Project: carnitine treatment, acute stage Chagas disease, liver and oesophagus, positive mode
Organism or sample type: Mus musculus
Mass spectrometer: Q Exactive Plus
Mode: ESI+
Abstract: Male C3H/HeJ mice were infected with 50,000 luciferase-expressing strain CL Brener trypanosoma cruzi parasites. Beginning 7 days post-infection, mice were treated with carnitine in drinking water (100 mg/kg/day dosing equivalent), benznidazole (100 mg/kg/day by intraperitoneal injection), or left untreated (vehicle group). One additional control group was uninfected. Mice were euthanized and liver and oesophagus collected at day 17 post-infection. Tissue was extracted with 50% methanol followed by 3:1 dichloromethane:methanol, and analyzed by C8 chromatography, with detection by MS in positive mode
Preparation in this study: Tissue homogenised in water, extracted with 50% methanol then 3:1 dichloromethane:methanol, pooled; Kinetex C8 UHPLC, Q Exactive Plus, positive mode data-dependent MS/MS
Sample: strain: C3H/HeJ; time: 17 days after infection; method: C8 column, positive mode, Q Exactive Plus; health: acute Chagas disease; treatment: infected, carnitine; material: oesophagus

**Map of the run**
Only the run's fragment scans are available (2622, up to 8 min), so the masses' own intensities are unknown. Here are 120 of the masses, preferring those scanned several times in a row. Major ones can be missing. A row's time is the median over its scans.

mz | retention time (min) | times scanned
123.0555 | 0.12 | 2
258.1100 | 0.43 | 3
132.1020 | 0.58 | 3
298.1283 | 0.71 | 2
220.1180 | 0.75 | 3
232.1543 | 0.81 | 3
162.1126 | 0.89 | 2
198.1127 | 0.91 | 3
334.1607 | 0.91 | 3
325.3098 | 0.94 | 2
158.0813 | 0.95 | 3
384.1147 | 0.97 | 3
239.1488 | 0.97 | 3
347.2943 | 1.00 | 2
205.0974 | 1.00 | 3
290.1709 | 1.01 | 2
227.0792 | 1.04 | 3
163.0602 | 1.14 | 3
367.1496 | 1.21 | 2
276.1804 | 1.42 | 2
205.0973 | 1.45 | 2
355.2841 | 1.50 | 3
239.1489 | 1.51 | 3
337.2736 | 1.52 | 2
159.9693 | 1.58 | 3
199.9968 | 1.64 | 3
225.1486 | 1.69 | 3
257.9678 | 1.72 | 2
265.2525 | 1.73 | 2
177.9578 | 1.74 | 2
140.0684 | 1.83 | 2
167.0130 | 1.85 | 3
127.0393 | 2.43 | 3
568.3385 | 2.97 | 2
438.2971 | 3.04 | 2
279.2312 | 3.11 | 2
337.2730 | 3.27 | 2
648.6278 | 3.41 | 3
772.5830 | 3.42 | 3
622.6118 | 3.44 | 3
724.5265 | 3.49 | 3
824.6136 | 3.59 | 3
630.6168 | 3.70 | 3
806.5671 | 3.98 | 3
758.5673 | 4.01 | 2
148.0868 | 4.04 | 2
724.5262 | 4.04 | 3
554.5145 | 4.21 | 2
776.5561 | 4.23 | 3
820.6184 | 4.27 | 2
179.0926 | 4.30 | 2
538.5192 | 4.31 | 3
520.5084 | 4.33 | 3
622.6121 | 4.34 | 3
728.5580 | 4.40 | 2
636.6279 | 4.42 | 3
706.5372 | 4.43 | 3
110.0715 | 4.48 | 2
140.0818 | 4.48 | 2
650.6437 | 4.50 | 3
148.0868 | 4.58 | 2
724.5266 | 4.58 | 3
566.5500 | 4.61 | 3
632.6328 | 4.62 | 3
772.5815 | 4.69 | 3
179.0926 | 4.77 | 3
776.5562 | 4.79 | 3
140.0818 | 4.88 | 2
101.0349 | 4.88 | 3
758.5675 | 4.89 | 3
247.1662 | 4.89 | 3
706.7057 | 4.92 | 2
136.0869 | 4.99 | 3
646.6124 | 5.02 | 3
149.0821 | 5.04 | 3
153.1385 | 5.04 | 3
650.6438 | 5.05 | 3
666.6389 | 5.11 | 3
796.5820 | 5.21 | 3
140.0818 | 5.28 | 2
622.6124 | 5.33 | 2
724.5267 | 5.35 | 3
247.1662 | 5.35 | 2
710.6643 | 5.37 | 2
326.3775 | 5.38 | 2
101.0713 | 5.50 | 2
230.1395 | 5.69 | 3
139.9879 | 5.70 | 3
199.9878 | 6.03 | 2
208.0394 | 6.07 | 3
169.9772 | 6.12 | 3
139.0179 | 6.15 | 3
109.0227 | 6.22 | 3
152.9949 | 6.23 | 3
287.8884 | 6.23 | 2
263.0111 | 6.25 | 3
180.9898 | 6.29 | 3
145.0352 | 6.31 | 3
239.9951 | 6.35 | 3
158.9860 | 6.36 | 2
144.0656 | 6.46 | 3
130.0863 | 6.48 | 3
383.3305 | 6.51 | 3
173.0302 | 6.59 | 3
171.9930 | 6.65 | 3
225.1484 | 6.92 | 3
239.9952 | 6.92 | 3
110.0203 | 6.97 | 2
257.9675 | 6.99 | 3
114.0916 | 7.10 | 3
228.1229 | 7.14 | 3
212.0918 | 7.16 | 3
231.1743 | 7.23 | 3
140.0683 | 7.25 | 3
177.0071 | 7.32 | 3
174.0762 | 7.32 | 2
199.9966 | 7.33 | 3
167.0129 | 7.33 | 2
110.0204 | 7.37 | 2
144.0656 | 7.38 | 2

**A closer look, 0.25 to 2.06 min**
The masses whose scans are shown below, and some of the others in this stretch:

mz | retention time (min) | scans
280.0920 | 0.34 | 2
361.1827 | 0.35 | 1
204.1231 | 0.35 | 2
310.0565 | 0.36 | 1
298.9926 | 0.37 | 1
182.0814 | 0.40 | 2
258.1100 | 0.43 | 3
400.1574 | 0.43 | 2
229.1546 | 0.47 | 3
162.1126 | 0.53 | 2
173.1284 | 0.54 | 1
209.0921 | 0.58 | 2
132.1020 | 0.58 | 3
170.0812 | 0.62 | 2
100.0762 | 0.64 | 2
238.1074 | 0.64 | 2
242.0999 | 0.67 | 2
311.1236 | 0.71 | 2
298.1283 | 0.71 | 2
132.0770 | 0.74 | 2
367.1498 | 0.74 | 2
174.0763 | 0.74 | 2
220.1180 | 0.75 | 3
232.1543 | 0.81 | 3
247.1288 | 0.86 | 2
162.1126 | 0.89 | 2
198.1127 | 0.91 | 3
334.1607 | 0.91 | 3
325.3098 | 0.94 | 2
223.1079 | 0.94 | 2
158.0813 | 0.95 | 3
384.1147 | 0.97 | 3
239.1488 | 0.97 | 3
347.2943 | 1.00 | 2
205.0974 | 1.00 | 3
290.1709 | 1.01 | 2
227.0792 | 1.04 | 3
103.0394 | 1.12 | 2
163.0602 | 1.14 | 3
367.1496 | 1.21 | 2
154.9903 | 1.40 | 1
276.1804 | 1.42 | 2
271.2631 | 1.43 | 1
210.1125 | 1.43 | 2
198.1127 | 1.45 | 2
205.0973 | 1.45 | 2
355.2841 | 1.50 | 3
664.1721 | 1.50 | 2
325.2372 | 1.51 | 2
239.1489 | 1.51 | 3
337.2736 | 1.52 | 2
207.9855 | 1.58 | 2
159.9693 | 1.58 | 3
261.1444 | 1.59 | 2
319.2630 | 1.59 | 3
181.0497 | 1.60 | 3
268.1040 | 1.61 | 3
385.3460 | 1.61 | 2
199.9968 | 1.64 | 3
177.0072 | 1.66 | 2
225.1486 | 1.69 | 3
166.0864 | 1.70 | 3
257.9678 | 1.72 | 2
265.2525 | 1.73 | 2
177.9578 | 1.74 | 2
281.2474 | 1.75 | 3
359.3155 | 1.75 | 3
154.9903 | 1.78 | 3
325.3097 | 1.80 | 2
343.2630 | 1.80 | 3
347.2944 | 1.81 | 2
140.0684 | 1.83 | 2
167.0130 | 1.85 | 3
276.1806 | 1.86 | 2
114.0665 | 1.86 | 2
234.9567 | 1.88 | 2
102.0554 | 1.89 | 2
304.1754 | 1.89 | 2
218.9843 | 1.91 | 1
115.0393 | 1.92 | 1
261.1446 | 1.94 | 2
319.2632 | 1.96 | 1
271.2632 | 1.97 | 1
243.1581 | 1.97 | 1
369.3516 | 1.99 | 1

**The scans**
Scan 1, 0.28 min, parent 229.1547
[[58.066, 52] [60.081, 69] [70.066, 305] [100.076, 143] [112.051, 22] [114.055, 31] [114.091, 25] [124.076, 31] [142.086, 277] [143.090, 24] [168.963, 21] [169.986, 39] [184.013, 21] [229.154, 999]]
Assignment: [M]+ of C11H21N2O3; best candidate, uncertain: Tmap, CC(C(=O)N1CCCC1C(=O)[O-])[N+](C)(C)C. Confidence 0.69.
Annotated peaks:
  229.154: C11H21N2O3+ (precursor)
  142.086: C7H12NO2+
  124.076: C7H10NO+
  114.091: C6H12NO+
  114.055: C5H8NO2+
  100.076: C5H10NO+
  70.066: C4H8N+
  60.081: C3H10N+
  58.066: C3H8N+
Possible structures for C11H20N2O3 [M]+ (probability):
  0.69 Tmap, CC(C(=O)N1CCCC1C(=O)[O-])[N+](C)(C)C
  0.31 not listed

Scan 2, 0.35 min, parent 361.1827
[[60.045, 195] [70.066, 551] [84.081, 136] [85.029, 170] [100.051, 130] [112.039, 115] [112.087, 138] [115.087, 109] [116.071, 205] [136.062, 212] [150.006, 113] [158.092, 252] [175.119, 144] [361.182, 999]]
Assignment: Ion formula probably C13H25N6O6+. Confidence 0.69.
Annotated peaks:
  361.182: C13H25N6O6+ (precursor)
  175.119: C6H15N4O2+
  158.092: C6H12N3O2+
  116.071: C5H10NO2+
  115.087: C5H11N2O+
  112.087: C5H10N3+
  112.039: C5H6NO2+
  100.051: C3H6N3O+
  85.029: C4H5O2+
  84.081: C5H10N+
  70.066: C4H8N+
  60.045: C2H6NO+

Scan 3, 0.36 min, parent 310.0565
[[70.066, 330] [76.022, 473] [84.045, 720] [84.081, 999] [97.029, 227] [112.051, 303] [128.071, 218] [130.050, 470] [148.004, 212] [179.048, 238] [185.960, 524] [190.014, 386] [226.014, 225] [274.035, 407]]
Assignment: Ion formula probably C8H17NNaO8S+. The call may need more than this one scan. Confidence 0.59.
Annotated peaks:
  190.014: C4H9NNaO4S+
  148.004: C2H7NNaO3S+
  130.050: C5H8NO3+
  128.071: C6H10NO2+
  97.029: C5H5O2+
  84.081: C5H10N+
  84.045: C4H6NO+
  76.022: C2H6NS+
  70.066: C4H8N+
Possible structures for C8H17NO8S [M+Na]+ (probability):
  0.10 O=CC(NCCS(=O)(=O)O)C(O)C(O)C(O)CO (in silico)
  0.90 not listed

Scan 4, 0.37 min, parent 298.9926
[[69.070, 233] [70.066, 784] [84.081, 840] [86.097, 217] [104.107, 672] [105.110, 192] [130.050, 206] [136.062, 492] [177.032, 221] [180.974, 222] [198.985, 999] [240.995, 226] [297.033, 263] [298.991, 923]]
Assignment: Fragments with one fitting formula: 86.097 C5H12N+, 84.081 C5H10N+, 70.066 C4H8N+, 69.070 C5H9+. Often a marker: 84.081 (lysine or pipecolate immonium), 70.066 (proline immonium); isomers are possible. No confident formula. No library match.

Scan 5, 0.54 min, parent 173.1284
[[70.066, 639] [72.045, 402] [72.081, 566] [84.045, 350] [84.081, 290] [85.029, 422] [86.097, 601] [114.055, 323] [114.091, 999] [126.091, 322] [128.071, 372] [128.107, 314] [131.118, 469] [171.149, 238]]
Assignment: Ion C8H17N2O2+, likely [M+H]+ of C8H16N2O2; structure open. Confidence 0.78.
Annotated peaks:
  131.118: C6H15N2O+
  128.107: C7H14NO+
  128.071: C6H10NO2+
  126.091: C7H12NO+
  114.091: C6H12NO+
  114.055: C5H8NO2+
  86.097: C5H12N+
  85.029: C4H5O2+
  84.081: C5H10N+
  84.045: C4H6NO+
  72.081: C4H10N+
  72.045: C3H6NO+
  70.066: C4H8N+

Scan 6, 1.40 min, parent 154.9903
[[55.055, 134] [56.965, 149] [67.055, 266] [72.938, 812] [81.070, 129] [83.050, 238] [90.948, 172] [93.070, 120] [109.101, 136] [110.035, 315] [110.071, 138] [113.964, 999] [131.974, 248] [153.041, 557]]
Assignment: Probably not a sample metabolite as such: iron adduct ion, FeC4H7N2O+. Confidence 0.94.

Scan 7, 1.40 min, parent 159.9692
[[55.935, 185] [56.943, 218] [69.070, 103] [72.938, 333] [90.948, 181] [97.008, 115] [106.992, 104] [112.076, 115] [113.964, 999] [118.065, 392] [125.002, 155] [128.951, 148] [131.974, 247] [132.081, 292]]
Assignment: Probably not a sample metabolite as such: iron adduct ion, FeC3H6NO3+. Confidence 0.97.

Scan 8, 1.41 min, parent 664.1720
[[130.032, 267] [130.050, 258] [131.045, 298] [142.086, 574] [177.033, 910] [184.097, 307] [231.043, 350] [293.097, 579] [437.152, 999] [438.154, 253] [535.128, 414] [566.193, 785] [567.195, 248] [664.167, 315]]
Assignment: Fragments with one fitting formula: 130.050 C5H8NO3+. No confident formula. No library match.

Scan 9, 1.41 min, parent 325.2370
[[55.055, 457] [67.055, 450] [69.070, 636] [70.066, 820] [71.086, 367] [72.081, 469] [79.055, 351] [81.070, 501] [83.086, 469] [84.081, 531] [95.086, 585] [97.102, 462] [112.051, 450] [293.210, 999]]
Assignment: Fragments with one fitting formula: 112.051 C4H6N3O+, 97.102 C7H13+, 95.086 C7H11+, 84.081 C5H10N+, 83.086 C6H11+, 81.070 C6H9+, 79.055 C6H7+, 72.081 C4H10N+, 71.086 C5H11+, 70.066 C4H8N+, 69.070 C5H9+, 67.055 C5H7+, 55.055 C4H7+. Often a marker: 84.081 (lysine or pipecolate immonium), 70.066 (proline immonium); isomers are possible. No confident formula. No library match.

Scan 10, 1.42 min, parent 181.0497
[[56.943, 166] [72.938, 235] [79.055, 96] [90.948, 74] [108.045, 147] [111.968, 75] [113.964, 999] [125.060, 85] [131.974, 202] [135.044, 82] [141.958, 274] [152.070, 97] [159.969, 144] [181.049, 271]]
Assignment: Fragments with one fitting formula: 108.045 C6H6NO+, 79.055 C6H7+. No confident formula. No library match.

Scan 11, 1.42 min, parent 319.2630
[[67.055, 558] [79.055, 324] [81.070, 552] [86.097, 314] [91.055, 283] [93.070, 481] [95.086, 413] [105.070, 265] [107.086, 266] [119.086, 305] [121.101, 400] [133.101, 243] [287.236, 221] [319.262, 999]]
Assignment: Fragments with one fitting formula: 133.101 C10H13+, 121.101 C9H13+, 119.086 C9H11+, 107.086 C8H11+, 105.070 C8H9+, 95.086 C7H11+, 93.070 C7H9+, 91.055 C7H7+, 86.097 C5H12N+, 81.070 C6H9+, 79.055 C6H7+, 67.055 C5H7+. Often a marker: 91.055 (benzyl or tropylium), 86.097 (leucine or isoleucine immonium); isomers are possible. No confident formula. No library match.

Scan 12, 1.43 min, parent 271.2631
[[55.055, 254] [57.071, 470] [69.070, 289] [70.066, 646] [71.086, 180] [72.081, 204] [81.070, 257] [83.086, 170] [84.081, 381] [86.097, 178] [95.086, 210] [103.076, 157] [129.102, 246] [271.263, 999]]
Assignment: Fragments with one fitting formula: 103.076 C5H11O2+, 83.086 C6H11+, 71.086 C5H11+, 70.066 C4H8N+, 69.070 C5H9+, 57.071 C4H9+, 55.055 C4H7+. Often a marker: 70.066 (proline immonium); isomers are possible. No confident formula. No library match.

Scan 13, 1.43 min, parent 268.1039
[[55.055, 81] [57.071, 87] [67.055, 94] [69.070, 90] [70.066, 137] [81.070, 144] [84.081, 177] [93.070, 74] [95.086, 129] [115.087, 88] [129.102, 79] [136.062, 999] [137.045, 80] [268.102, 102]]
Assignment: [M+H]+ of C10H13N5O4; probably Adenosine, Nc1ncnc2c1ncn2C1OC(CO)C(O)C1O or a near isomer. Confidence 0.83.
Annotated peaks:
  268.102: C10H14N5O4+ (precursor)
  137.045: C5H5N4O+
  136.062: C5H6N5+
  115.087: C5H11N2O+
  95.086: C7H11+
  93.070: C7H9+
  84.081: C5H10N+
  81.070: C6H9+
  70.066: C4H8N+
  69.070: C5H9+
  67.055: C5H7+
  57.071: C4H9+
  55.055: C4H7+
Possible structures for C10H13N5O4 [M+H]+ (probability):
  0.48 Adenosine, Nc1ncnc2c1ncn2C1OC(CO)C(O)C1O
  0.52 not listed

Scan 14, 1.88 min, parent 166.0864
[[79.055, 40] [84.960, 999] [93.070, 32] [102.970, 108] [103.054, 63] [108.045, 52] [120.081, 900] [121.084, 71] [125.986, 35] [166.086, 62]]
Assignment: Ion C9H12NO2+, likely [M+H]+ of C9H11NO2; structure open. Some main peaks are unassigned, so the spectrum may be mixed.

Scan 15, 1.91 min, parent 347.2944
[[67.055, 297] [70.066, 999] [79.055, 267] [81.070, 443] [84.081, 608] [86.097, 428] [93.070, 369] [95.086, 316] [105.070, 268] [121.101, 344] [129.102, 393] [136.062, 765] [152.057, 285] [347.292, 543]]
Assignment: Fragments with one fitting formula: 121.101 C9H13+, 105.070 C8H9+, 95.086 C7H11+, 93.070 C7H9+, 86.097 C5H12N+, 84.081 C5H10N+, 81.070 C6H9+, 79.055 C6H7+, 70.066 C4H8N+, 67.055 C5H7+. Often a marker: 86.097 (leucine or isoleucine immonium), 84.081 (lysine or pipecolate immonium), 70.066 (proline immonium); isomers are possible. No confident formula. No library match.

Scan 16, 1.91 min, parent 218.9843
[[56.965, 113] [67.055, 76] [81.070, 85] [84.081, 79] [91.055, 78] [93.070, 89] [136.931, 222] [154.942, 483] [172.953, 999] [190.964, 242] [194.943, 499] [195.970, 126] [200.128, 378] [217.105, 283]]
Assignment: No confident formula. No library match.

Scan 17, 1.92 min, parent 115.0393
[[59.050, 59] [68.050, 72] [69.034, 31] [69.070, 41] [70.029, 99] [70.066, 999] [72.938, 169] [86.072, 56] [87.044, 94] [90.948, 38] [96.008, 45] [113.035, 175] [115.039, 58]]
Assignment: Fragments with one fitting formula: 87.044 C4H7O2+, 70.029 C3H4NO+, 59.050 C3H7O+. No confident formula. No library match.

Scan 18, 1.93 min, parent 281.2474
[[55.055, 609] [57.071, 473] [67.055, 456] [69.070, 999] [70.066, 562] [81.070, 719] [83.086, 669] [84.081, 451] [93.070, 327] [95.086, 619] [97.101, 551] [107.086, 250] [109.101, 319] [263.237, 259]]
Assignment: Mass differences fit H2O to 263.237. Fragments with one fitting formula: 109.101 C8H13+, 107.086 C8H11+, 97.101 C7H13+, 95.086 C7H11+, 93.070 C7H9+, 83.086 C6H11+, 81.070 C6H9+, 70.066 C4H8N+, 69.070 C5H9+, 67.055 C5H7+, 57.071 C4H9+, 55.055 C4H7+. Often a marker: 70.066 (proline immonium); isomers are possible. No confident formula. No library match.

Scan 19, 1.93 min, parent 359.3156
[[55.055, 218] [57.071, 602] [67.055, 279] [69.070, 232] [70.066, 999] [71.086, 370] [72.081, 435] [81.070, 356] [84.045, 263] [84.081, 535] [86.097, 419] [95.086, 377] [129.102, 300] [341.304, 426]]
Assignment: Fragments with one fitting formula: 95.086 C7H11+, 86.097 C5H12N+, 84.081 C5H10N+, 84.045 C4H6NO+, 81.070 C6H9+, 72.081 C4H10N+, 71.086 C5H11+, 70.066 C4H8N+, 69.070 C5H9+, 67.055 C5H7+, 57.071 C4H9+, 55.055 C4H7+. Often a marker: 86.097 (leucine or isoleucine immonium), 84.081 (lysine or pipecolate immonium), 84.045 (glutamate or glutamine fragment); isomers are possible. No confident formula. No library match.

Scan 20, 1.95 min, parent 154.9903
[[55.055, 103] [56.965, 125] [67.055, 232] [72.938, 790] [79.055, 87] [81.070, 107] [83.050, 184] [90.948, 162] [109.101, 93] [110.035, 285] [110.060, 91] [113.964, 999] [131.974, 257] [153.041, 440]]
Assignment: Probably not a sample metabolite as such: iron adduct ion, FeC4H7N2O+. Confidence 0.94.

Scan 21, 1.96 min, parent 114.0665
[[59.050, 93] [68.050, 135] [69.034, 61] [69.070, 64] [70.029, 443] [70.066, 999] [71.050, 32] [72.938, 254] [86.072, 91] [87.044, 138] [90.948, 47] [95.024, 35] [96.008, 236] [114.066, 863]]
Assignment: Ion formula probably C4H8N3O+.

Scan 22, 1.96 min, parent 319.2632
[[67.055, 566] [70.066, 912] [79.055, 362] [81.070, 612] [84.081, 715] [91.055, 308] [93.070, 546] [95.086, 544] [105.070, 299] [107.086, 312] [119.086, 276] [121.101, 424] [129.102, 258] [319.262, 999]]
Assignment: Fragments with one fitting formula: 121.101 C9H13+, 119.086 C9H11+, 107.086 C8H11+, 105.070 C8H9+, 95.086 C7H11+, 93.070 C7H9+, 91.055 C7H7+, 84.081 C5H10N+, 81.070 C6H9+, 79.055 C6H7+, 70.066 C4H8N+, 67.055 C5H7+. Often a marker: 91.055 (benzyl or tropylium), 84.081 (lysine or pipecolate immonium), 70.066 (proline immonium); isomers are possible. No confident formula. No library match.

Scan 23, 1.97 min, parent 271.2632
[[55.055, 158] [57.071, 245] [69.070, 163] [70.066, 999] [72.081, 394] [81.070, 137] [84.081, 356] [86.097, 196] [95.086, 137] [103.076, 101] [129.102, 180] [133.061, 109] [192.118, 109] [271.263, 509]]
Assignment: Fragments with one fitting formula: 103.076 C5H11O2+, 70.066 C4H8N+, 69.070 C5H9+, 57.071 C4H9+, 55.055 C4H7+. Often a marker: 70.066 (proline immonium); isomers are possible. No confident formula. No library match.

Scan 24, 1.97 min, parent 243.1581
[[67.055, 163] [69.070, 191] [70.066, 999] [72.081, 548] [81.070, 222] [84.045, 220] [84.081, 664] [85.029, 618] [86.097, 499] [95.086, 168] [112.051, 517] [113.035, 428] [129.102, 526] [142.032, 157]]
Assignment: Fragments with one fitting formula: 112.051 C4H6N3O+, 95.086 C7H11+, 86.097 C5H12N+, 85.029 C4H5O2+, 84.081 C5H10N+, 81.070 C6H9+, 72.081 C4H10N+, 70.066 C4H8N+, 69.070 C5H9+, 67.055 C5H7+. Often a marker: 86.097 (leucine or isoleucine immonium), 84.081 (lysine or pipecolate immonium), 70.066 (proline immonium); isomers are possible. No confident formula. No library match.

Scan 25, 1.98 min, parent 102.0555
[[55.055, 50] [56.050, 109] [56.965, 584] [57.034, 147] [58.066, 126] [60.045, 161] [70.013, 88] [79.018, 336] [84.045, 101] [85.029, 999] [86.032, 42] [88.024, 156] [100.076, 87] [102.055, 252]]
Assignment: Ion formula probably C4H8NO2+. Confidence 0.67.
Annotated peaks:
  102.055: C4H8NO2+ (precursor)
  85.029: C4H5O2+
  84.045: C4H6NO+
  60.045: C2H6NO+
  58.066: C3H8N+
  57.034: C3H5O+
  56.050: C3H6N+

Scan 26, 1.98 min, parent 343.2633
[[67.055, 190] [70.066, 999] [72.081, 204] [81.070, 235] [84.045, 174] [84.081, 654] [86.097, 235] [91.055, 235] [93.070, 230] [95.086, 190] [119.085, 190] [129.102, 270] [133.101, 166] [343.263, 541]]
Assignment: Fragments with one fitting formula: 133.101 C10H13+, 119.085 C9H11+, 95.086 C7H11+, 93.070 C7H9+, 91.055 C7H7+, 86.097 C5H12N+, 84.081 C5H10N+, 84.045 C4H6NO+, 81.070 C6H9+, 72.081 C4H10N+, 70.066 C4H8N+, 67.055 C5H7+. Often a marker: 91.055 (benzyl or tropylium), 86.097 (leucine or isoleucine immonium), 84.081 (lysine or pipecolate immonium); isomers are possible. No confident formula. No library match.

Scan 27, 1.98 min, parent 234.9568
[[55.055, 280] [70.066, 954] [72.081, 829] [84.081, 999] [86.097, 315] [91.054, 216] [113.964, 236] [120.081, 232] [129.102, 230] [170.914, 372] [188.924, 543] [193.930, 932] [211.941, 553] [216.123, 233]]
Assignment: Probably not a sample metabolite as such: iron adduct ion, FeC5H8N2O3Cl+. This scan alone may not settle the call. Confidence 0.77.

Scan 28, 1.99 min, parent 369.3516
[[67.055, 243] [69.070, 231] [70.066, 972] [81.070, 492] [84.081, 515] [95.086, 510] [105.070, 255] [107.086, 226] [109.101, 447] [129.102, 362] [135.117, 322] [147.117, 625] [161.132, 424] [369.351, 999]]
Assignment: Fragments with one fitting formula: 161.132 C12H17+, 147.117 C11H15+, 135.117 C10H15+, 109.101 C8H13+, 107.086 C8H11+, 105.070 C8H9+, 95.086 C7H11+, 84.081 C5H10N+, 81.070 C6H9+, 70.066 C4H8N+, 69.070 C5H9+, 67.055 C5H7+. Often a marker: 84.081 (lysine or pipecolate immonium), 70.066 (proline immonium); isomers are possible. No confident formula. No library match.

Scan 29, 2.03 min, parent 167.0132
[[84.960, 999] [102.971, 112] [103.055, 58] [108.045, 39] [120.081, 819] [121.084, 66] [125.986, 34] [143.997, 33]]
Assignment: Probably not a sample metabolite as such: calcium adduct ion, CaC5H7N2O2+. Confidence 0.86.

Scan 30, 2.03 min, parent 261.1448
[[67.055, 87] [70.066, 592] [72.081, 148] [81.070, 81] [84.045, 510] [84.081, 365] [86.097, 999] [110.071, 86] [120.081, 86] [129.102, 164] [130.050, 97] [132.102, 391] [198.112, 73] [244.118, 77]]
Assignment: [M+H]+ of C11H20N2O5; a weak lead is gamma-Glutamylleucine, CC(C)CC(NC(=O)CCC(N)C(=O)O)C(=O)O or something close to it. Confidence 0.59.
Annotated peaks:
  244.118: C11H18NO5+
  198.112: C10H16NO3+
  132.102: C6H14NO2+
  130.050: C5H8NO3+
  129.102: C6H13N2O+
  120.081: C8H10N+
  86.097: C5H12N+
  84.081: C5H10N+
  84.045: C4H6NO+
  81.070: C6H9+
  72.081: C4H10N+
  70.066: C4H8N+
  67.055: C5H7+
Possible structures for C11H20N2O5 [M+H]+ (probability):
  0.22 gamma-Glutamylleucine, CC(C)CC(NC(=O)CCC(N)C(=O)O)C(=O)O
  0.17 gamma-Glu-Ile, CCC(C)C(NC(=O)CCC(N)C(=O)O)C(=O)O
  0.03 2-[[(4S)-4-amino-4-carboxybutanoyl]amino]hexanoic acid, CCCCC(NC(=O)CCC(N)C(=O)O)C(=O)O
  0.58 not listed

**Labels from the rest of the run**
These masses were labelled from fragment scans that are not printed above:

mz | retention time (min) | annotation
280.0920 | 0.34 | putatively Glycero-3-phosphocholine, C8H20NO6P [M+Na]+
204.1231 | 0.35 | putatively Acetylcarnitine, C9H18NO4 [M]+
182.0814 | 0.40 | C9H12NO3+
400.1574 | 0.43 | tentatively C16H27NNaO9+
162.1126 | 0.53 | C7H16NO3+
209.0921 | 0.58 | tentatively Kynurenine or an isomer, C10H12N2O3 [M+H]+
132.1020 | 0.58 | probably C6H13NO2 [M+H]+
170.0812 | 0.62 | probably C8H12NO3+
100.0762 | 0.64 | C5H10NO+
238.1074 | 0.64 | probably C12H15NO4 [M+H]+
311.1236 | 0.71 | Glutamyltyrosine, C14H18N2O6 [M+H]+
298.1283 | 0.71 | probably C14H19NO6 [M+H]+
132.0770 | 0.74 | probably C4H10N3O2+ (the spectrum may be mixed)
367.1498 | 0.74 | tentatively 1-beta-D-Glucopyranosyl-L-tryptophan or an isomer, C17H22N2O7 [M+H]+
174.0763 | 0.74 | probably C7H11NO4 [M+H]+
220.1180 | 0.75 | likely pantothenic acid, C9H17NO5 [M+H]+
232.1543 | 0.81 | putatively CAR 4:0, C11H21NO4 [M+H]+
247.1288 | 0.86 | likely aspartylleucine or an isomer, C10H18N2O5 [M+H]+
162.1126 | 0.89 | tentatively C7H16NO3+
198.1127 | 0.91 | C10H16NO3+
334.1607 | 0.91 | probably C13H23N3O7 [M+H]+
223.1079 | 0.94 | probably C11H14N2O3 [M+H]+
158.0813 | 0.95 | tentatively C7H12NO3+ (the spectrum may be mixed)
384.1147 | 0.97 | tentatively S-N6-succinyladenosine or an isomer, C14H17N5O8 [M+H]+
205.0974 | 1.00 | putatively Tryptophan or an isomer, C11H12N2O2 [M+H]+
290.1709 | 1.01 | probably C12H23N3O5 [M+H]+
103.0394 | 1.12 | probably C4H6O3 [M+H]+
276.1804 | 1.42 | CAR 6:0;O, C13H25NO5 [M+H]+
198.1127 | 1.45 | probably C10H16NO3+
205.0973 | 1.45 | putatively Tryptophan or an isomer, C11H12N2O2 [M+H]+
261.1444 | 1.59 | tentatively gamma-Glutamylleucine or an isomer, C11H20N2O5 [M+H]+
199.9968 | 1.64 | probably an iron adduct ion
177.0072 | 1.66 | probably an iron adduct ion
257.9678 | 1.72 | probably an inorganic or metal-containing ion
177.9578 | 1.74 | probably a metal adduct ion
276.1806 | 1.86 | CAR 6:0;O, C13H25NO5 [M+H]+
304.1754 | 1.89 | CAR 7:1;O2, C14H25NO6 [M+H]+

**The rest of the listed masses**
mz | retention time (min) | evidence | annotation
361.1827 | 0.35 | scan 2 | tentatively C13H25N6O6+
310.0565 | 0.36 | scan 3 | tentatively C8H17NNaO8S+
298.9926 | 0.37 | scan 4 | no label
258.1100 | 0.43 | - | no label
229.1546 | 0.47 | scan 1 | tentatively Tmap, C11H21N2O3 [M]+
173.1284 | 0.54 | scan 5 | probably C8H16N2O2 [M+H]+
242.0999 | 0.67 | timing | probably [M+Na]+ of the molecule that gives 220.1180 (likely pantothenic acid)
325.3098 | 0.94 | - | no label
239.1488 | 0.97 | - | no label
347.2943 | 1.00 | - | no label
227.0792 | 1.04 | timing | probably [M+Na]+ of the molecule that gives 205.0974 (putatively Tryptophan or an isomer)
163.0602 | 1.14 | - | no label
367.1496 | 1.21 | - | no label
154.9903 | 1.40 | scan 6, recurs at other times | probably an iron adduct ion (perhaps background, or a peak's tail)
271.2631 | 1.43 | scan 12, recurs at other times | no label (perhaps background, or a peak's tail)
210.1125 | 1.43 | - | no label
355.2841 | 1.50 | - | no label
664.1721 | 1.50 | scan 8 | no label
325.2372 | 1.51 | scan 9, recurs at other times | no label (perhaps background, or a peak's tail)
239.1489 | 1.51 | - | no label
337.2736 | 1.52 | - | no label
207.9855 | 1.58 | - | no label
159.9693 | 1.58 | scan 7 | probably an iron adduct ion
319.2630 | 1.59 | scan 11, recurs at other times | no label (perhaps background, or a peak's tail)
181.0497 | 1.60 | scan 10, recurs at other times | no label (perhaps background, or a peak's tail)
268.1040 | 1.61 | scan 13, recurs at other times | likely Adenosine or an isomer, C10H13N5O4 [M+H]+ (perhaps background, or a peak's tail)
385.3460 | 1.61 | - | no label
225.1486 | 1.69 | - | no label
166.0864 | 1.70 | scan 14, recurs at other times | probably C9H11NO2 [M+H]+ (the spectrum may be mixed) (perhaps background, or a peak's tail)
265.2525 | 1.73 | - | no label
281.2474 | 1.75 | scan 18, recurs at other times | no label (perhaps background, or a peak's tail)
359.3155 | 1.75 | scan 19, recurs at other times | no label (perhaps background, or a peak's tail)
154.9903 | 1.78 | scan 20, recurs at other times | probably an iron adduct ion (perhaps background, or a peak's tail)
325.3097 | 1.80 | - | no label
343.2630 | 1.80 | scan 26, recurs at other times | no label (perhaps background, or a peak's tail)
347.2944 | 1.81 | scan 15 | no label
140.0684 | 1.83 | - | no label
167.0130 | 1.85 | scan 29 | probably a calcium adduct ion
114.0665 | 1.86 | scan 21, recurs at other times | tentatively C4H8N3O+ (perhaps background, or a peak's tail)
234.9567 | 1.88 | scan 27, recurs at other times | probably an iron adduct ion (perhaps background, or a peak's tail)
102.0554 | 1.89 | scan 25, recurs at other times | tentatively C4H8NO2+ (perhaps background, or a peak's tail)
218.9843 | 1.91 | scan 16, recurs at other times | no label (perhaps background, or a peak's tail)
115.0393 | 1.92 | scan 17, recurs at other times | no label (perhaps background, or a peak's tail)
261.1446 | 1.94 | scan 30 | tentatively gamma-Glutamylleucine or an isomer, C11H20N2O5 [M+H]+
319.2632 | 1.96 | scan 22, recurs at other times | no label (perhaps background, or a peak's tail)
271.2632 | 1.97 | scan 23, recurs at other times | no label (perhaps background, or a peak's tail)
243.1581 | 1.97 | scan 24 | no label
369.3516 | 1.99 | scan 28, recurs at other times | no label (perhaps background, or a peak's tail)

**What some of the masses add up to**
- At 0.75 min, 2 masses probably come from one molecule, likely pantothenic acid (C9H17NO5): 220.1180 [M+H]+ and 242.0999 [M+Na]+.
- At 1.00 min, 2 masses probably come from one molecule, putatively Tryptophan or an isomer (C11H12N2O2): 205.0974 [M+H]+ and 227.0792 [M+Na]+.